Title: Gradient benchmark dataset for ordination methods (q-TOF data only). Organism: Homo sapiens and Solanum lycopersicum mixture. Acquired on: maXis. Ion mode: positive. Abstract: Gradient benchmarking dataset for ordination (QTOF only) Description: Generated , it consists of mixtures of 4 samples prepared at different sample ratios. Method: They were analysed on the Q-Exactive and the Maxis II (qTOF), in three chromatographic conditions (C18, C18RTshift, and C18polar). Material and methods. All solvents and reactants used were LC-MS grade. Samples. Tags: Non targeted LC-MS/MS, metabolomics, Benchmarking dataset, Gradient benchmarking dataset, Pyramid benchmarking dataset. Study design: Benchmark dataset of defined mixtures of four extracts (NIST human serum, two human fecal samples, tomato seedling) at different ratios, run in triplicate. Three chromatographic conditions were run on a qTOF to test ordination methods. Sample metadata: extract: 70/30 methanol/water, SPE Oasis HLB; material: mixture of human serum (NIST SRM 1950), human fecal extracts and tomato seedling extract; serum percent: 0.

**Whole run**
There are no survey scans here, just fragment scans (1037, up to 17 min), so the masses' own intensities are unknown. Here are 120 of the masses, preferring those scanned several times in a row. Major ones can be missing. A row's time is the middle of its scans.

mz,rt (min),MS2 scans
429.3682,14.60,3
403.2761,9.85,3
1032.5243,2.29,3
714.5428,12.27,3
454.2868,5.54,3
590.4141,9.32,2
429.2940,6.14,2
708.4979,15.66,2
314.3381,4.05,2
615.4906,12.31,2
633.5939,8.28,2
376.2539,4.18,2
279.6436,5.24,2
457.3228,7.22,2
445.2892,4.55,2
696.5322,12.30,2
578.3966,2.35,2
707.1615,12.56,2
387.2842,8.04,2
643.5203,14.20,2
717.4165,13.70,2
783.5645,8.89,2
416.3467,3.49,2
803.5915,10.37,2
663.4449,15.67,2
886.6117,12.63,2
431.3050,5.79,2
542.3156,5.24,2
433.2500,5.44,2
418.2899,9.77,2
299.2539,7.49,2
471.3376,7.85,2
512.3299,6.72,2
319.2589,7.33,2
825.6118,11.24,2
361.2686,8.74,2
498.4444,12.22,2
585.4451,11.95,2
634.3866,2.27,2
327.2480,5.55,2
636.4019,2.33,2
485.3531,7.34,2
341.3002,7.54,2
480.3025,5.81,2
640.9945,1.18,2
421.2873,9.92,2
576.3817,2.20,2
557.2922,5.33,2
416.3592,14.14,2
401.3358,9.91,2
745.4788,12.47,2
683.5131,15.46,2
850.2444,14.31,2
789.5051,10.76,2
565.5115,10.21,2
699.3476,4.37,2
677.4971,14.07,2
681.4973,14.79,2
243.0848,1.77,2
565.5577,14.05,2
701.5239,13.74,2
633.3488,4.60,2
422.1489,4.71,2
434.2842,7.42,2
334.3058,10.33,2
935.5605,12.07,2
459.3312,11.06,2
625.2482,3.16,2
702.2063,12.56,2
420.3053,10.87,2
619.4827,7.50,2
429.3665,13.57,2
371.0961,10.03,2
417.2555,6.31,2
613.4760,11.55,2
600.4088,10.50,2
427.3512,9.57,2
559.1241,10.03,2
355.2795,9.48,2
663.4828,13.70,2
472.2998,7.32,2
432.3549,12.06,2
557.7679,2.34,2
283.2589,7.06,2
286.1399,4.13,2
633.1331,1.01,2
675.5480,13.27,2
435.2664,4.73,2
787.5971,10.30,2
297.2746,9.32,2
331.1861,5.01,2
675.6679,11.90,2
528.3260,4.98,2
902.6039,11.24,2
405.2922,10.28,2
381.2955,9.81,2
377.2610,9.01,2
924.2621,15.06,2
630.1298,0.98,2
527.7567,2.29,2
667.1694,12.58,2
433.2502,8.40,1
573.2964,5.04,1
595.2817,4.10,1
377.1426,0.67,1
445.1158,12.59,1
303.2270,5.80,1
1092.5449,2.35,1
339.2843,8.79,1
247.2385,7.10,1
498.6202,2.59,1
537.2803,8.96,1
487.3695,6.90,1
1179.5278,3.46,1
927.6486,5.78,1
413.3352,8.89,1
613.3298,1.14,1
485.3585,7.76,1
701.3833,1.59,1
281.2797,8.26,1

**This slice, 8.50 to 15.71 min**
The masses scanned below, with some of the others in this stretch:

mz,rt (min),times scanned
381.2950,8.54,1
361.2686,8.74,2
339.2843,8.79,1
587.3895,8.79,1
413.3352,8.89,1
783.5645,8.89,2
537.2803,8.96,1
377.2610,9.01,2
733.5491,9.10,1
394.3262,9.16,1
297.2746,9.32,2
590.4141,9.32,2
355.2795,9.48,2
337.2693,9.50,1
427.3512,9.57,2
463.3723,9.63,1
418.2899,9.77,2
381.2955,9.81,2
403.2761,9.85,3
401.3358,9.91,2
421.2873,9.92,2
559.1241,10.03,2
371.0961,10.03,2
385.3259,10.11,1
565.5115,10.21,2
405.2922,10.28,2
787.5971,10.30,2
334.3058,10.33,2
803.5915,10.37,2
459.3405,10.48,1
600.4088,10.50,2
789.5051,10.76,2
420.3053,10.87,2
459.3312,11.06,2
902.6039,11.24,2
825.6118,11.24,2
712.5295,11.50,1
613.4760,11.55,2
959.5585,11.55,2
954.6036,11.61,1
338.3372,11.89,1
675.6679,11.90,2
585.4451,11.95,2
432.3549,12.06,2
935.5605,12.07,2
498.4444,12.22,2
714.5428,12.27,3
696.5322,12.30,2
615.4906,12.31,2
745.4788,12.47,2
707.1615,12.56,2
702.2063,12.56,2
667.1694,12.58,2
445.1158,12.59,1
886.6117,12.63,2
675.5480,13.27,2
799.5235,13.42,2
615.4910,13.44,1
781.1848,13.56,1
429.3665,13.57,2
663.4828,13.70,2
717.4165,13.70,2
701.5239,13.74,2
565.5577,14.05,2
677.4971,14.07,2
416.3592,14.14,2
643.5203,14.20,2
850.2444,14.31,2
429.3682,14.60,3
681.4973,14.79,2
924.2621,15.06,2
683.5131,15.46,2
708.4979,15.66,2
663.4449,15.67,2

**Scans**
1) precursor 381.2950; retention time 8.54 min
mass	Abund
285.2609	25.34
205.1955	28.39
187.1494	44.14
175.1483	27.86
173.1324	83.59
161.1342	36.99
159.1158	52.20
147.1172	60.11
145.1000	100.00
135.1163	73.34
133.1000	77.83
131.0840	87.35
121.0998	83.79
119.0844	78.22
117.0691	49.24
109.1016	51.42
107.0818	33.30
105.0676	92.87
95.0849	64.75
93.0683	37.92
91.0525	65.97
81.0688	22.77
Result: Tentative composition C23H41O4+.
Annotated peaks:
  81.0688 C6H9+
  91.0525 C7H7+
  93.0683 C7H9+
  95.0849 C7H11+
  109.1016 C8H13+
  117.0691 C9H9+
  119.0844 C9H11+
  121.0998 C9H13+
  131.0840 C10H11+
  133.1000 C10H13+
  135.1163 C10H15+
  145.1000 C11H13+
  147.1172 C11H15+
  159.1158 C12H15+
  161.1342 C12H17+
  173.1324 C13H17+
  175.1483 C13H19+
  187.1494 C14H19+
  205.1955 C15H25+

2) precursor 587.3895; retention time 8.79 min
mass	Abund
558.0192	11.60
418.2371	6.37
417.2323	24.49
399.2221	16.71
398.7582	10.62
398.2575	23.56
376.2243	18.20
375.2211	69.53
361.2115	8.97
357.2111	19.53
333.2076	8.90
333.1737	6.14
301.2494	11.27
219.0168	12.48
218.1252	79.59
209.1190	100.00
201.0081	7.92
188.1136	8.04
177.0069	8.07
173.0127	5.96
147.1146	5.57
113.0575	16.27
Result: Tentative composition C33H56NaO7+. The call may need more than this one scan.
Annotated peaks:
  113.0575 C4H10NaO2+
  209.1190 C12H17O3+
  333.2076 C20H29O4+

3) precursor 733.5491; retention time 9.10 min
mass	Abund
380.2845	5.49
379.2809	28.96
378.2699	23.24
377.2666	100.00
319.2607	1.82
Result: Tentative composition C42H76NaO8+. What was isolated is the M+2 isotope of that ion.

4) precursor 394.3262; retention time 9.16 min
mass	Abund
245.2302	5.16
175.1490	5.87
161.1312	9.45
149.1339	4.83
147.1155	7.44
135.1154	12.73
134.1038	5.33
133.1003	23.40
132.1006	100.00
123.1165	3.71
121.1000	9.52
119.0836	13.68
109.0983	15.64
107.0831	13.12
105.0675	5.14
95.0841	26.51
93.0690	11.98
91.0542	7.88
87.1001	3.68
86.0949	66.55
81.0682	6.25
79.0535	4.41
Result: A weak lead: FA 18:2 amide of leucine, C24H43NO3, [M+H]+.
Annotated peaks:
  79.0535 C6H7+
  81.0682 C6H9+
  86.0949 C5H12N+
  91.0542 C7H7+
  93.0690 C7H9+
  95.0841 C7H11+
  119.0836 C9H11+
  121.1000 C9H13+
  132.1006 C6H14NO2+
  133.1003 C10H13+
  135.1154 C10H15+
  147.1155 C11H15+
  149.1339 C11H17+
  161.1312 C12H17+
  175.1490 C13H19+

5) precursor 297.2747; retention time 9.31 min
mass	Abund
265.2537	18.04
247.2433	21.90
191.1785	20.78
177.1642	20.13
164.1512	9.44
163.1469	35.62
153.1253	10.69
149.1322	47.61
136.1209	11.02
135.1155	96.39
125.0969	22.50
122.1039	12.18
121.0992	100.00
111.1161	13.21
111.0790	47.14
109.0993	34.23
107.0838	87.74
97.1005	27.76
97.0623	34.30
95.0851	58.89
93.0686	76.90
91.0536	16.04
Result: C19H37O2+; most likely C19H36O2 as [M+H]+. No structure assigned. Class: Fatty Acyls.
Annotated peaks:
  91.0536 C7H7+
  93.0686 C7H9+
  95.0851 C7H11+
  97.1005 C7H13+
  107.0838 C8H11+
  109.0993 C8H13+
  111.0790 C7H11O+
  111.1161 C8H15+
  121.0992 C9H13+
  125.0969 C8H13O+
  135.1155 C10H15+
  149.1322 C11H17+
  163.1469 C12H19+
  247.2433 C18H31+
  265.2537 C18H33O+ (loss of CH4O)

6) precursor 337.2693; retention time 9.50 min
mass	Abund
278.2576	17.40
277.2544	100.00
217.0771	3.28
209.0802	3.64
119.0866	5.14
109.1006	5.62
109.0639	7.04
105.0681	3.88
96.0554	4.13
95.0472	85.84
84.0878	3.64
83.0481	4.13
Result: Tentative composition C19H38NaO3+. Another ion of the same compound would help confirm this.
Annotated peaks:
  119.0866 C9H11+
  277.2544 C19H33O+

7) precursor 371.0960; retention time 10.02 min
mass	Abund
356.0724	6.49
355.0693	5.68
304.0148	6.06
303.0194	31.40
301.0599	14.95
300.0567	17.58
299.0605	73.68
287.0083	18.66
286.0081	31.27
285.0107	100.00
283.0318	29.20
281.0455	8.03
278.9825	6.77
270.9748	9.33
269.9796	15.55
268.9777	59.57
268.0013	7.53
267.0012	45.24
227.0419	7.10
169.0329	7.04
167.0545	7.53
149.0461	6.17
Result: Reads as siloxane background ion.

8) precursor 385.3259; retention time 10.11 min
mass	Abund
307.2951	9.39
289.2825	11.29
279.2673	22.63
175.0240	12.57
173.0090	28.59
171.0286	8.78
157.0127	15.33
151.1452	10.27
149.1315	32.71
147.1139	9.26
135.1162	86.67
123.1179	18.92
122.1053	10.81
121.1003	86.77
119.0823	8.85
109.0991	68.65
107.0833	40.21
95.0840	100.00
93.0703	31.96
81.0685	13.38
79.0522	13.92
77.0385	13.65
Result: C23H45O4+; most likely C23H44O4 as [M+H]+. No structure assigned.
Annotated peaks:
  77.0385 C6H5+
  81.0685 C6H9+
  93.0703 C7H9+
  95.0840 C7H11+
  121.1003 C9H13+
  123.1179 C9H15+
  135.1162 C10H15+
  149.1315 C11H17+
  279.2673 C19H35O+

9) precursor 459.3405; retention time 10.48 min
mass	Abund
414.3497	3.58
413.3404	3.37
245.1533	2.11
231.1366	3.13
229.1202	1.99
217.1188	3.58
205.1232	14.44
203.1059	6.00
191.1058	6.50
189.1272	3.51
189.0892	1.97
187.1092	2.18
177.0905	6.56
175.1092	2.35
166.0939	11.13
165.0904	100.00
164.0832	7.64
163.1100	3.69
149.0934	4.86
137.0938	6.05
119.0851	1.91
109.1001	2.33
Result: C29H47O4+; most likely C29H46O4 as [M+H]+. No structure assigned. Class: Prenol lipids.
Structure candidates for C29H46O4 [M+H]+, most likely first:
  CC(=CCCC(C)CCCC(C)CCCC1(C)CCc2c(C)c(O)c(C)c(C)c2O1)C(=O)O (in silico) (13%)
  Cc1c(C)c2c(c(C=O)c1O)CCC(C)(C(=O)CCC(C)CCCC(C)CCCC(C)C)O2 (10%)
  something else (77%)
Annotated peaks:
  165.0904 C10H13O2+
  177.0905 C11H13O2+
  191.1058 C12H15O2+
  203.1059 C13H15O2+
  205.1232 C13H17O2+

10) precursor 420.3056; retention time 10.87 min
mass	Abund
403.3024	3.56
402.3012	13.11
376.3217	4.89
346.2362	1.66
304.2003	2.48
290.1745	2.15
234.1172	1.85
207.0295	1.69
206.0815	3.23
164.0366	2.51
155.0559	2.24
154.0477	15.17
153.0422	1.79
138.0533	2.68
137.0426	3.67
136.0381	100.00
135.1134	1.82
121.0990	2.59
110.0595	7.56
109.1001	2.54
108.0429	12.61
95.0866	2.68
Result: [M+H]+ of C25H41NO4; a weak lead is 2-hydroxy-5-(octadecanoylamino)benzoic acid, CCCCCCCCCCCCCCCCCC(=O)Nc1ccc(O)c(C(=O)O)c1 or something close to it. Class: Benzene and substituted derivatives.
Annotated peaks:
  108.0429 C6H6NO+
  110.0595 C6H8NO+
  136.0381 C7H6NO2+
  376.3217 C24H42NO2+ (loss of CO2)
  402.3012 C25H40NO3+ (loss of H2O)

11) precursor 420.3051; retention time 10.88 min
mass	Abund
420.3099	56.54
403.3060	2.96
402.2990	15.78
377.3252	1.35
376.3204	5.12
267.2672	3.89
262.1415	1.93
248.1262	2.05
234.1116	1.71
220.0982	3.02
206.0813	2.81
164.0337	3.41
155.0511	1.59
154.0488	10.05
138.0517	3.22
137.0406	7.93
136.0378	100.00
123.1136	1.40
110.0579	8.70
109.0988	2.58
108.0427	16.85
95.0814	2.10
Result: [M+H]+ of C25H41NO4; a weak lead is 2-hydroxy-5-(octadecanoylamino)benzoic acid, CCCCCCCCCCCCCCCCCC(=O)Nc1ccc(O)c(C(=O)O)c1 or something close to it.
Annotated peaks:
  108.0427 C6H6NO+
  136.0378 C7H6NO2+
  154.0488 C7H8NO3+
  376.3204 C24H42NO2+ (loss of CO2)
  402.2990 C25H40NO3+ (loss of H2O)
  420.3099 C25H42NO4+ (precursor)

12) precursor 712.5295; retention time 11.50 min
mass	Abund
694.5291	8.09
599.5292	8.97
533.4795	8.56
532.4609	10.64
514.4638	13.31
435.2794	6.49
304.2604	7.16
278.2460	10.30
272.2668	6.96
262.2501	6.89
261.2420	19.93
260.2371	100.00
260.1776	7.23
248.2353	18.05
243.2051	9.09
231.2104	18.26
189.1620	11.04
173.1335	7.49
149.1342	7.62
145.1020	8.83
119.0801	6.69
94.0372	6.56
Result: A weak lead: HexCer 34:3;O3, C40H73NO9, [M+H]+. This scan alone may not settle the call.
Annotated peaks:
  145.1020 C11H13+
  149.1342 C11H17+
  173.1335 C13H17+
  189.1620 C14H21+
  231.2104 C17H27+
  248.2353 C17H30N+
  260.2371 C18H30N+
  262.2501 C18H32N+
  278.2460 C18H32NO+
  514.4638 C34H60NO2+
  532.4609 C30H62NO6+
  533.4795 C31H65O6+
  599.5292 C36H71O6+
  694.5291 C40H72NO8+ (loss of H2O)

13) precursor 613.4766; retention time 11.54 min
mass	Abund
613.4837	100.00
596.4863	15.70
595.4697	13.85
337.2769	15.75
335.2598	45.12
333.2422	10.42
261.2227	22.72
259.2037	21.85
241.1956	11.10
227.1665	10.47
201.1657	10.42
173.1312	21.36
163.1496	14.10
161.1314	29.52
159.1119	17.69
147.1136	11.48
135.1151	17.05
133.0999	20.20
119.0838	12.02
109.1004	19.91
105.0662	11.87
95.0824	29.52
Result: C39H65O5+; most likely C39H64O5 as [M+H]+. No structure assigned.
Annotated peaks:
  109.1004 C8H13+
  119.0838 C9H11+
  133.0999 C10H13+
  135.1151 C10H15+
  161.1314 C12H17+
  163.1496 C12H19+
  173.1312 C13H17+
  201.1657 C15H21+
  227.1665 C13H23O3+
  241.1956 C18H25+
  259.2037 C18H27O+
  261.2227 C18H29O+
  333.2422 C21H33O3+
  335.2598 C21H35O3+
  337.2769 C21H37O3+
  595.4697 C39H63O4+ (loss of H2O)
  613.4837 C39H65O5+ (precursor)

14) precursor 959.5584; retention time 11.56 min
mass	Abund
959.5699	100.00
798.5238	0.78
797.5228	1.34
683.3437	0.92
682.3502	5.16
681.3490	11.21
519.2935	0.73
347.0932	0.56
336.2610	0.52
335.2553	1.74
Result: Tentative composition C51H85NaO13P+. Another ion of the same compound would help confirm this.

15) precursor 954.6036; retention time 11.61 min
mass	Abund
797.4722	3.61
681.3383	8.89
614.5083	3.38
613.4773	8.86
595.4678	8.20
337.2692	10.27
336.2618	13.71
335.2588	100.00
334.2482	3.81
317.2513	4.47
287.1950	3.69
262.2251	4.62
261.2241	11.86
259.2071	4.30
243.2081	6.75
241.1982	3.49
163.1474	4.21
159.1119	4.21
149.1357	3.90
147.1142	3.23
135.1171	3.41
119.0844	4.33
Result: A weak lead: PI 42:7, C51H85O13P, [M+NH4]+. This scan alone may not settle the call.
Annotated peaks:
  119.0844 C9H11+
  163.1474 C12H19+
  243.2081 C18H27+
  259.2071 C18H27O+
  261.2241 C18H29O+
  335.2588 C21H35O3+
  681.3383 C35H54O11P+

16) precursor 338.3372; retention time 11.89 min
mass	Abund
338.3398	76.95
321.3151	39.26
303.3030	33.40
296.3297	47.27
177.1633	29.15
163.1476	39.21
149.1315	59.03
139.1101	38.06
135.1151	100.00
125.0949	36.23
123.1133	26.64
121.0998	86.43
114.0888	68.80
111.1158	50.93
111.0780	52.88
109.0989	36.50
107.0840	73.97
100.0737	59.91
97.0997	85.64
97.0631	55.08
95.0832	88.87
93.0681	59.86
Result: C22H44NO+; most likely C22H43NO as [M+H]+. No structure assigned. Class: Fatty Acyls.
Annotated peaks:
  93.0681 C7H9+
  97.0631 C6H9O+
  97.0997 C7H13+
  107.0840 C8H11+
  111.1158 C8H15+
  121.0998 C9H13+
  125.0949 C8H13O+
  135.1151 C10H15+
  139.1101 C9H15O+
  149.1315 C11H17+
  163.1476 C12H19+
  177.1633 C13H21+
  296.3297 C20H42N+ (loss of C2H2O)
  303.3030 C22H39+ (loss of H2O + NH3)
  321.3151 C22H41O+ (loss of NH3)
  338.3398 C22H44NO+ (precursor)

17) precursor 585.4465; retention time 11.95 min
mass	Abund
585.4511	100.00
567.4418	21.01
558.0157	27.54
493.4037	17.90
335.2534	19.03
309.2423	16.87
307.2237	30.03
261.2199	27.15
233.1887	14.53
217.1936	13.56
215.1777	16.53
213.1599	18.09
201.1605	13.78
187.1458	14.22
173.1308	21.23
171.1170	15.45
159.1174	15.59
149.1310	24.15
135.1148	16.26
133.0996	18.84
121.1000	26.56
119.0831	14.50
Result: Tentative composition C37H61O5+.
Annotated peaks:
  121.1000 C9H13+
  133.0996 C10H13+
  135.1148 C10H15+
  149.1310 C11H17+
  159.1174 C12H15+
  171.1170 C13H15+
  173.1308 C13H17+
  187.1458 C14H19+
  215.1777 C16H23+
  217.1936 C16H25+
  233.1887 C16H25O+
  261.2199 C18H29O+
  307.2237 C19H31O3+
  309.2423 C19H33O3+
  493.4037 C34H53O2+ (loss of C3H8O3)
  567.4418 C37H59O4+ (loss of H2O)
  585.4511 C37H61O5+ (precursor)

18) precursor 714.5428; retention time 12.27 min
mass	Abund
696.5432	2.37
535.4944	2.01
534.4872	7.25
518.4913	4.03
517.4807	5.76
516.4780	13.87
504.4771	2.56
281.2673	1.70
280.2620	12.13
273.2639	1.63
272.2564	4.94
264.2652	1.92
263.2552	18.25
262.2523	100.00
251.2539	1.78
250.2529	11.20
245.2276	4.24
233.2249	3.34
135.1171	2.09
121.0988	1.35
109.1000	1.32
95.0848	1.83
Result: C40H76NO9+; most likely C40H75NO9 as [M+H]+. No structure assigned.
Annotated peaks:
  245.2276 C18H29+
  250.2529 C17H32N+
  262.2523 C18H32N+
  272.2564 C16H34NO2+
  280.2620 C18H34NO+
  516.4780 C34H62NO2+
  518.4913 C34H64NO2+
  534.4872 C34H64NO3+

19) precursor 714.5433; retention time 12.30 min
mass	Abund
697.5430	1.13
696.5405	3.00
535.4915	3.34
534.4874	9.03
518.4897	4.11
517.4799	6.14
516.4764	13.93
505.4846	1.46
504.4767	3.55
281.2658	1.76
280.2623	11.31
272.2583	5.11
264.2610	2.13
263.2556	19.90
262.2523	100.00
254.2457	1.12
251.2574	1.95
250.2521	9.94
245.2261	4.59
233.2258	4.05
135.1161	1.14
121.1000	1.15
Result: C40H76NO9+; most likely C40H75NO9 as [M+H]+. No structure assigned. Class: Sphingolipids.
Annotated peaks:
  233.2258 C17H29+
  245.2261 C18H29+
  250.2521 C17H32N+
  262.2523 C18H32N+
  272.2583 C16H34NO2+
  280.2623 C18H34NO+
  516.4764 C34H62NO2+
  518.4897 C34H64NO2+
  534.4874 C34H64NO3+

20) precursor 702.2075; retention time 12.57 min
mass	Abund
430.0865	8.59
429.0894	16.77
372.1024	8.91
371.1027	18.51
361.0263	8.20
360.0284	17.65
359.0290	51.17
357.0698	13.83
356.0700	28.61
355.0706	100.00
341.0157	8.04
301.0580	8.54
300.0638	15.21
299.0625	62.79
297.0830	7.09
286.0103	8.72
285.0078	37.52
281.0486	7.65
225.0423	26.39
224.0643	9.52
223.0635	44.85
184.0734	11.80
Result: Reads as siloxane background ion.

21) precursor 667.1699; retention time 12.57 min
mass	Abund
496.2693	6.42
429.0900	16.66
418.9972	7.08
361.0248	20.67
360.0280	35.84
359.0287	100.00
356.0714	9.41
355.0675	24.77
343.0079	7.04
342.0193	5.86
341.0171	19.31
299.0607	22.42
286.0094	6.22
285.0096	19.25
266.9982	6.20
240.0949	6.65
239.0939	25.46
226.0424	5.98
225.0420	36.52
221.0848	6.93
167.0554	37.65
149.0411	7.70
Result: Reads as siloxane background ion.

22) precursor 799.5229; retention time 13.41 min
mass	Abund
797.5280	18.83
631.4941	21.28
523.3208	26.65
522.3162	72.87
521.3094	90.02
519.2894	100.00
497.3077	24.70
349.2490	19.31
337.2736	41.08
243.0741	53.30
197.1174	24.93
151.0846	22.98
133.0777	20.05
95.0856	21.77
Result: A weak lead: PA 42:6, C45H77O8P, [M+Na]+. Another ion of the same compound would help confirm this.
Annotated peaks:
  95.0856 C7H11+
  197.1174 C11H17O3+
  243.0741 C9H17NaO4P+

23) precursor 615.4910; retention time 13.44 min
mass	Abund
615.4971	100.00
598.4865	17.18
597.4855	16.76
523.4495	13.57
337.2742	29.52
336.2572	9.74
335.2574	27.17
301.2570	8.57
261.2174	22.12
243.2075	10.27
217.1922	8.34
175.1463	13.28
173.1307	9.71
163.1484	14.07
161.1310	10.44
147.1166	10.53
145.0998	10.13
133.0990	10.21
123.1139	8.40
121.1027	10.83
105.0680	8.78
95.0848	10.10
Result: Tentative composition C39H65O5+.

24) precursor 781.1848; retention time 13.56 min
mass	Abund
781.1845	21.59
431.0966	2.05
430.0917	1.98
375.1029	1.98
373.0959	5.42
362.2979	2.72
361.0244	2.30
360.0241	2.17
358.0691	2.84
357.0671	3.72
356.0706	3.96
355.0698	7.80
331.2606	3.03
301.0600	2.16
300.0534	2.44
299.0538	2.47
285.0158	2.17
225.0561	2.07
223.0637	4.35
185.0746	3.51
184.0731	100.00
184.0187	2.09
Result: Reads as siloxane background ion. This scan alone may not settle the call.

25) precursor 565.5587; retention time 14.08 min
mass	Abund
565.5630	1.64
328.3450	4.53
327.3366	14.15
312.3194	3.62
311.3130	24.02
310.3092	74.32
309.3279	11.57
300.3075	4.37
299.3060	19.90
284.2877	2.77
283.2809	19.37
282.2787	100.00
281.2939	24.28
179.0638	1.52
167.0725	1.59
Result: Likely N-[2-(hexadecanoylamino)ethyl]octadecanamide, CCCCCCCCCCCCCCCCCC(=O)NCCNC(=O)CCCCCCCCCCCCCCC or a close isomer (C36H72N2O2, [M+H]+).
Annotated peaks:
  281.2939 C18H37N2+
  282.2787 C18H36NO+
  299.3060 C18H39N2O+
  309.3279 C20H41N2+
  310.3092 C20H40NO+
  327.3366 C20H43N2O+
  565.5630 C36H73N2O2+ (precursor)

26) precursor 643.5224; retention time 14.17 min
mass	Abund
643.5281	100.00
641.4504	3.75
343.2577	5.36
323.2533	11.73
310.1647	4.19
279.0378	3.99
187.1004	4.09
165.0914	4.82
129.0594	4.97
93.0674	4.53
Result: Tentative composition C39H72NaO5+.
Annotated peaks:
  165.0914 C10H13O2+
  323.2533 C18H36NaO3+
  343.2577 C21H36NaO2+
  643.5281 C39H72NaO5+ (precursor)

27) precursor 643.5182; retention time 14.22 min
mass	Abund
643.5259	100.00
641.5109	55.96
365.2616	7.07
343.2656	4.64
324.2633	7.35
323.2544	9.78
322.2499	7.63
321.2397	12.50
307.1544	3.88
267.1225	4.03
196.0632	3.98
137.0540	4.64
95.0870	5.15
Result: Tentative composition C39H72NaO5+.

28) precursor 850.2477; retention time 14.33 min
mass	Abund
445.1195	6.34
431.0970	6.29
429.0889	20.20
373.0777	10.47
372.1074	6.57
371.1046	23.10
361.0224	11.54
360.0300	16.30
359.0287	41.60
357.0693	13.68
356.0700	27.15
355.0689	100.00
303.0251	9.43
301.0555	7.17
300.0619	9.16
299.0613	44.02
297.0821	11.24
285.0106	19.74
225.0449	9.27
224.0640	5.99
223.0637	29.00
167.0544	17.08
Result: Reads as siloxane background ion.

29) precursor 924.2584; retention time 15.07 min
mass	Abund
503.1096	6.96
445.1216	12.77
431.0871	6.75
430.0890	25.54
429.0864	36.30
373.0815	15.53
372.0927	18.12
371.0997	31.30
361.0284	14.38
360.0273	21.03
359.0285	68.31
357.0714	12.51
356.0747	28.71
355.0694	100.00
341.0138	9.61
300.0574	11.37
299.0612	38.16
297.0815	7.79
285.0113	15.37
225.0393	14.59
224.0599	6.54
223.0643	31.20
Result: Reads as siloxane background ion.

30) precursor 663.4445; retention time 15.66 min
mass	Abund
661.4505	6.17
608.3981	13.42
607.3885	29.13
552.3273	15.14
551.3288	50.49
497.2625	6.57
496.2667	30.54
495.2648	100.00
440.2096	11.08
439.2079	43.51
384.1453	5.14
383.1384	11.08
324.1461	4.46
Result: Likely Tris(2,4-di-tert-butylphenyl)phosphate, CC(C)(C)c1ccc(OP(=O)(Oc2ccc(C(C)(C)C)cc2C(C)(C)C)Oc2ccc(C(C)(C)C)cc2C(C)(C)C)c(C(C)(C)C)c1 (C42H63O4P, [M+H]+). Class: Organic phosphoric acids and derivatives.
Structure candidates for C42H63O4P [M+H]+, most likely first:
  Tris(2,4-di-tert-butylphenyl)phosphate, CC(C)(C)c1ccc(OP(=O)(Oc2ccc(C(C)(C)C)cc2C(C)(C)C)Oc2ccc(C(C)(C)C)cc2C(C)(C)C)c(C(C)(C)C)c1 (84%)
  something else (16%)
Annotated peaks:
  383.1384 C22H24O4P+
  439.2079 C26H32O4P+
  495.2648 C30H40O4P+
  551.3288 C34H48O4P+
  607.3885 C38H56O4P+ (loss of C4H8)

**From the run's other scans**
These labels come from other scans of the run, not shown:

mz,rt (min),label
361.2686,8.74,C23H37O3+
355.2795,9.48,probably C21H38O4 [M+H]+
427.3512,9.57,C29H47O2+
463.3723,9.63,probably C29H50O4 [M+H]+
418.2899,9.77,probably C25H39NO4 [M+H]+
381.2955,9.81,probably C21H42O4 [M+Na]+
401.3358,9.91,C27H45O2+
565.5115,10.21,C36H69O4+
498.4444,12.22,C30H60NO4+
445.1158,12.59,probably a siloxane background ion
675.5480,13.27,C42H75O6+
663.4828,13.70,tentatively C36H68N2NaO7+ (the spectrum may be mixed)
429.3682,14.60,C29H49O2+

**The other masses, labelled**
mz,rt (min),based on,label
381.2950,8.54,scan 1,tentatively C23H41O4+
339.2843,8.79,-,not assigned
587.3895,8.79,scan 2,tentatively C33H56NaO7+
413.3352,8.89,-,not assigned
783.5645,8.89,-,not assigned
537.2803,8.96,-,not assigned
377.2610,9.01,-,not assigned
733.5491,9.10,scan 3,perhaps an isotope peak of C42H76NaO8+
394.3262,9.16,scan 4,"tentatively FA 18:2 amide of leucine, C24H43NO3 [M+H]+"
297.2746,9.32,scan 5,probably C19H36O2 [M+H]+
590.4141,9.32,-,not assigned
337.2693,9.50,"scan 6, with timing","tentatively C19H38NaO3+, though it may just be [M+H-H2O]+ of the molecule that gives 355.2795 (C21H38O4)"
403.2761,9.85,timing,probably [M+2Na-H]+ of the molecule that gives 381.2955 (C21H42O4)
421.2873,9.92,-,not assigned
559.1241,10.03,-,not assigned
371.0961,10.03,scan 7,probably a siloxane background ion
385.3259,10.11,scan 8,probably C23H44O4 [M+H]+
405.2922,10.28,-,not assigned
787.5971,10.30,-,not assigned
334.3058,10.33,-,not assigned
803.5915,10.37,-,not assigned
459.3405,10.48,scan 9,probably C29H46O4 [M+H]+
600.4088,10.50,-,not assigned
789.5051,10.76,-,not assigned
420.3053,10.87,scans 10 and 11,"tentatively 2-hydroxy-5-(octadecanoylamino)benzoic acid or an isomer, C25H41NO4 [M+H]+"
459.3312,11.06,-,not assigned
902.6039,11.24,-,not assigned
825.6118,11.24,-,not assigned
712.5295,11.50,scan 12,"tentatively HexCer 34:3;O3, C40H73NO9 [M+H]+"
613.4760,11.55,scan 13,probably C39H64O5 [M+H]+
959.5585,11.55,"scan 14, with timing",probably [M+Na]+ of the molecule that gives 954.6036 (tentatively PI 42:7)
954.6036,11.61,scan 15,"tentatively PI 42:7, C51H85O13P [M+NH4]+"
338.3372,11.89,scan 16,probably C22H43NO [M+H]+
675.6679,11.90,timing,probably [2M+H]+ of the molecule that gives 338.3372 (C22H43NO)
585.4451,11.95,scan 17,tentatively C37H61O5+
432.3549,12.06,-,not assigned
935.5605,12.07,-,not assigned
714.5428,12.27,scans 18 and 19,probably C40H75NO9 [M+H]+
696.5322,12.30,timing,probably [M+H-H2O]+ of the molecule that gives 714.5428 (C40H75NO9)
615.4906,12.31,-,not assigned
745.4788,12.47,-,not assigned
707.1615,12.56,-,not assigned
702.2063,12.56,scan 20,probably a siloxane background ion
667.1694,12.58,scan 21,probably a siloxane background ion
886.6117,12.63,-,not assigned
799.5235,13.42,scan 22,"tentatively PA 42:6, C45H77O8P [M+Na]+"
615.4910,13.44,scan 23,perhaps an isotope peak of C39H65O5+
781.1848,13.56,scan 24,probably a siloxane background ion
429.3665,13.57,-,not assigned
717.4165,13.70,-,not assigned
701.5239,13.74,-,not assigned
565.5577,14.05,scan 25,"likely N-[2-(hexadecanoylamino)ethyl]octadecanamide or an isomer, C36H72N2O2 [M+H]+, usually a lab contaminant"
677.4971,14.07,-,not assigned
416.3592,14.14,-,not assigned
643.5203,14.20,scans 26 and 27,tentatively C39H72NaO5+
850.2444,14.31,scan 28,probably a siloxane background ion
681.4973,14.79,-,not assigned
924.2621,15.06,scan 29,probably a siloxane background ion
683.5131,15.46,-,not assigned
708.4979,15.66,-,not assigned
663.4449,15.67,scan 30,"likely Tris(2,4-di-tert-butylphenyl)phosphate, C42H63O4P [M+H]+, usually a lab contaminant"

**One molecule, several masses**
- At 9.81 min, 2 masses probably come from one molecule, C21H42O4: 381.2955 [M+Na]+ and 403.2761 [M+2Na-H]+.
- At 11.61 min, 2 masses probably come from one molecule, tentatively PI 42:7 (C51H85O13P): 954.6036 [M+NH4]+ and 959.5585 [M+Na]+.
- At 11.89 min, 2 masses probably come from one molecule, C22H43NO: 338.3372 [M+H]+ and 675.6679 [2M+H]+.
- At 12.27 min, 2 masses probably come from one molecule, C40H75NO9: 714.5428 [M+H]+ and 696.5322 [M+H-H2O]+.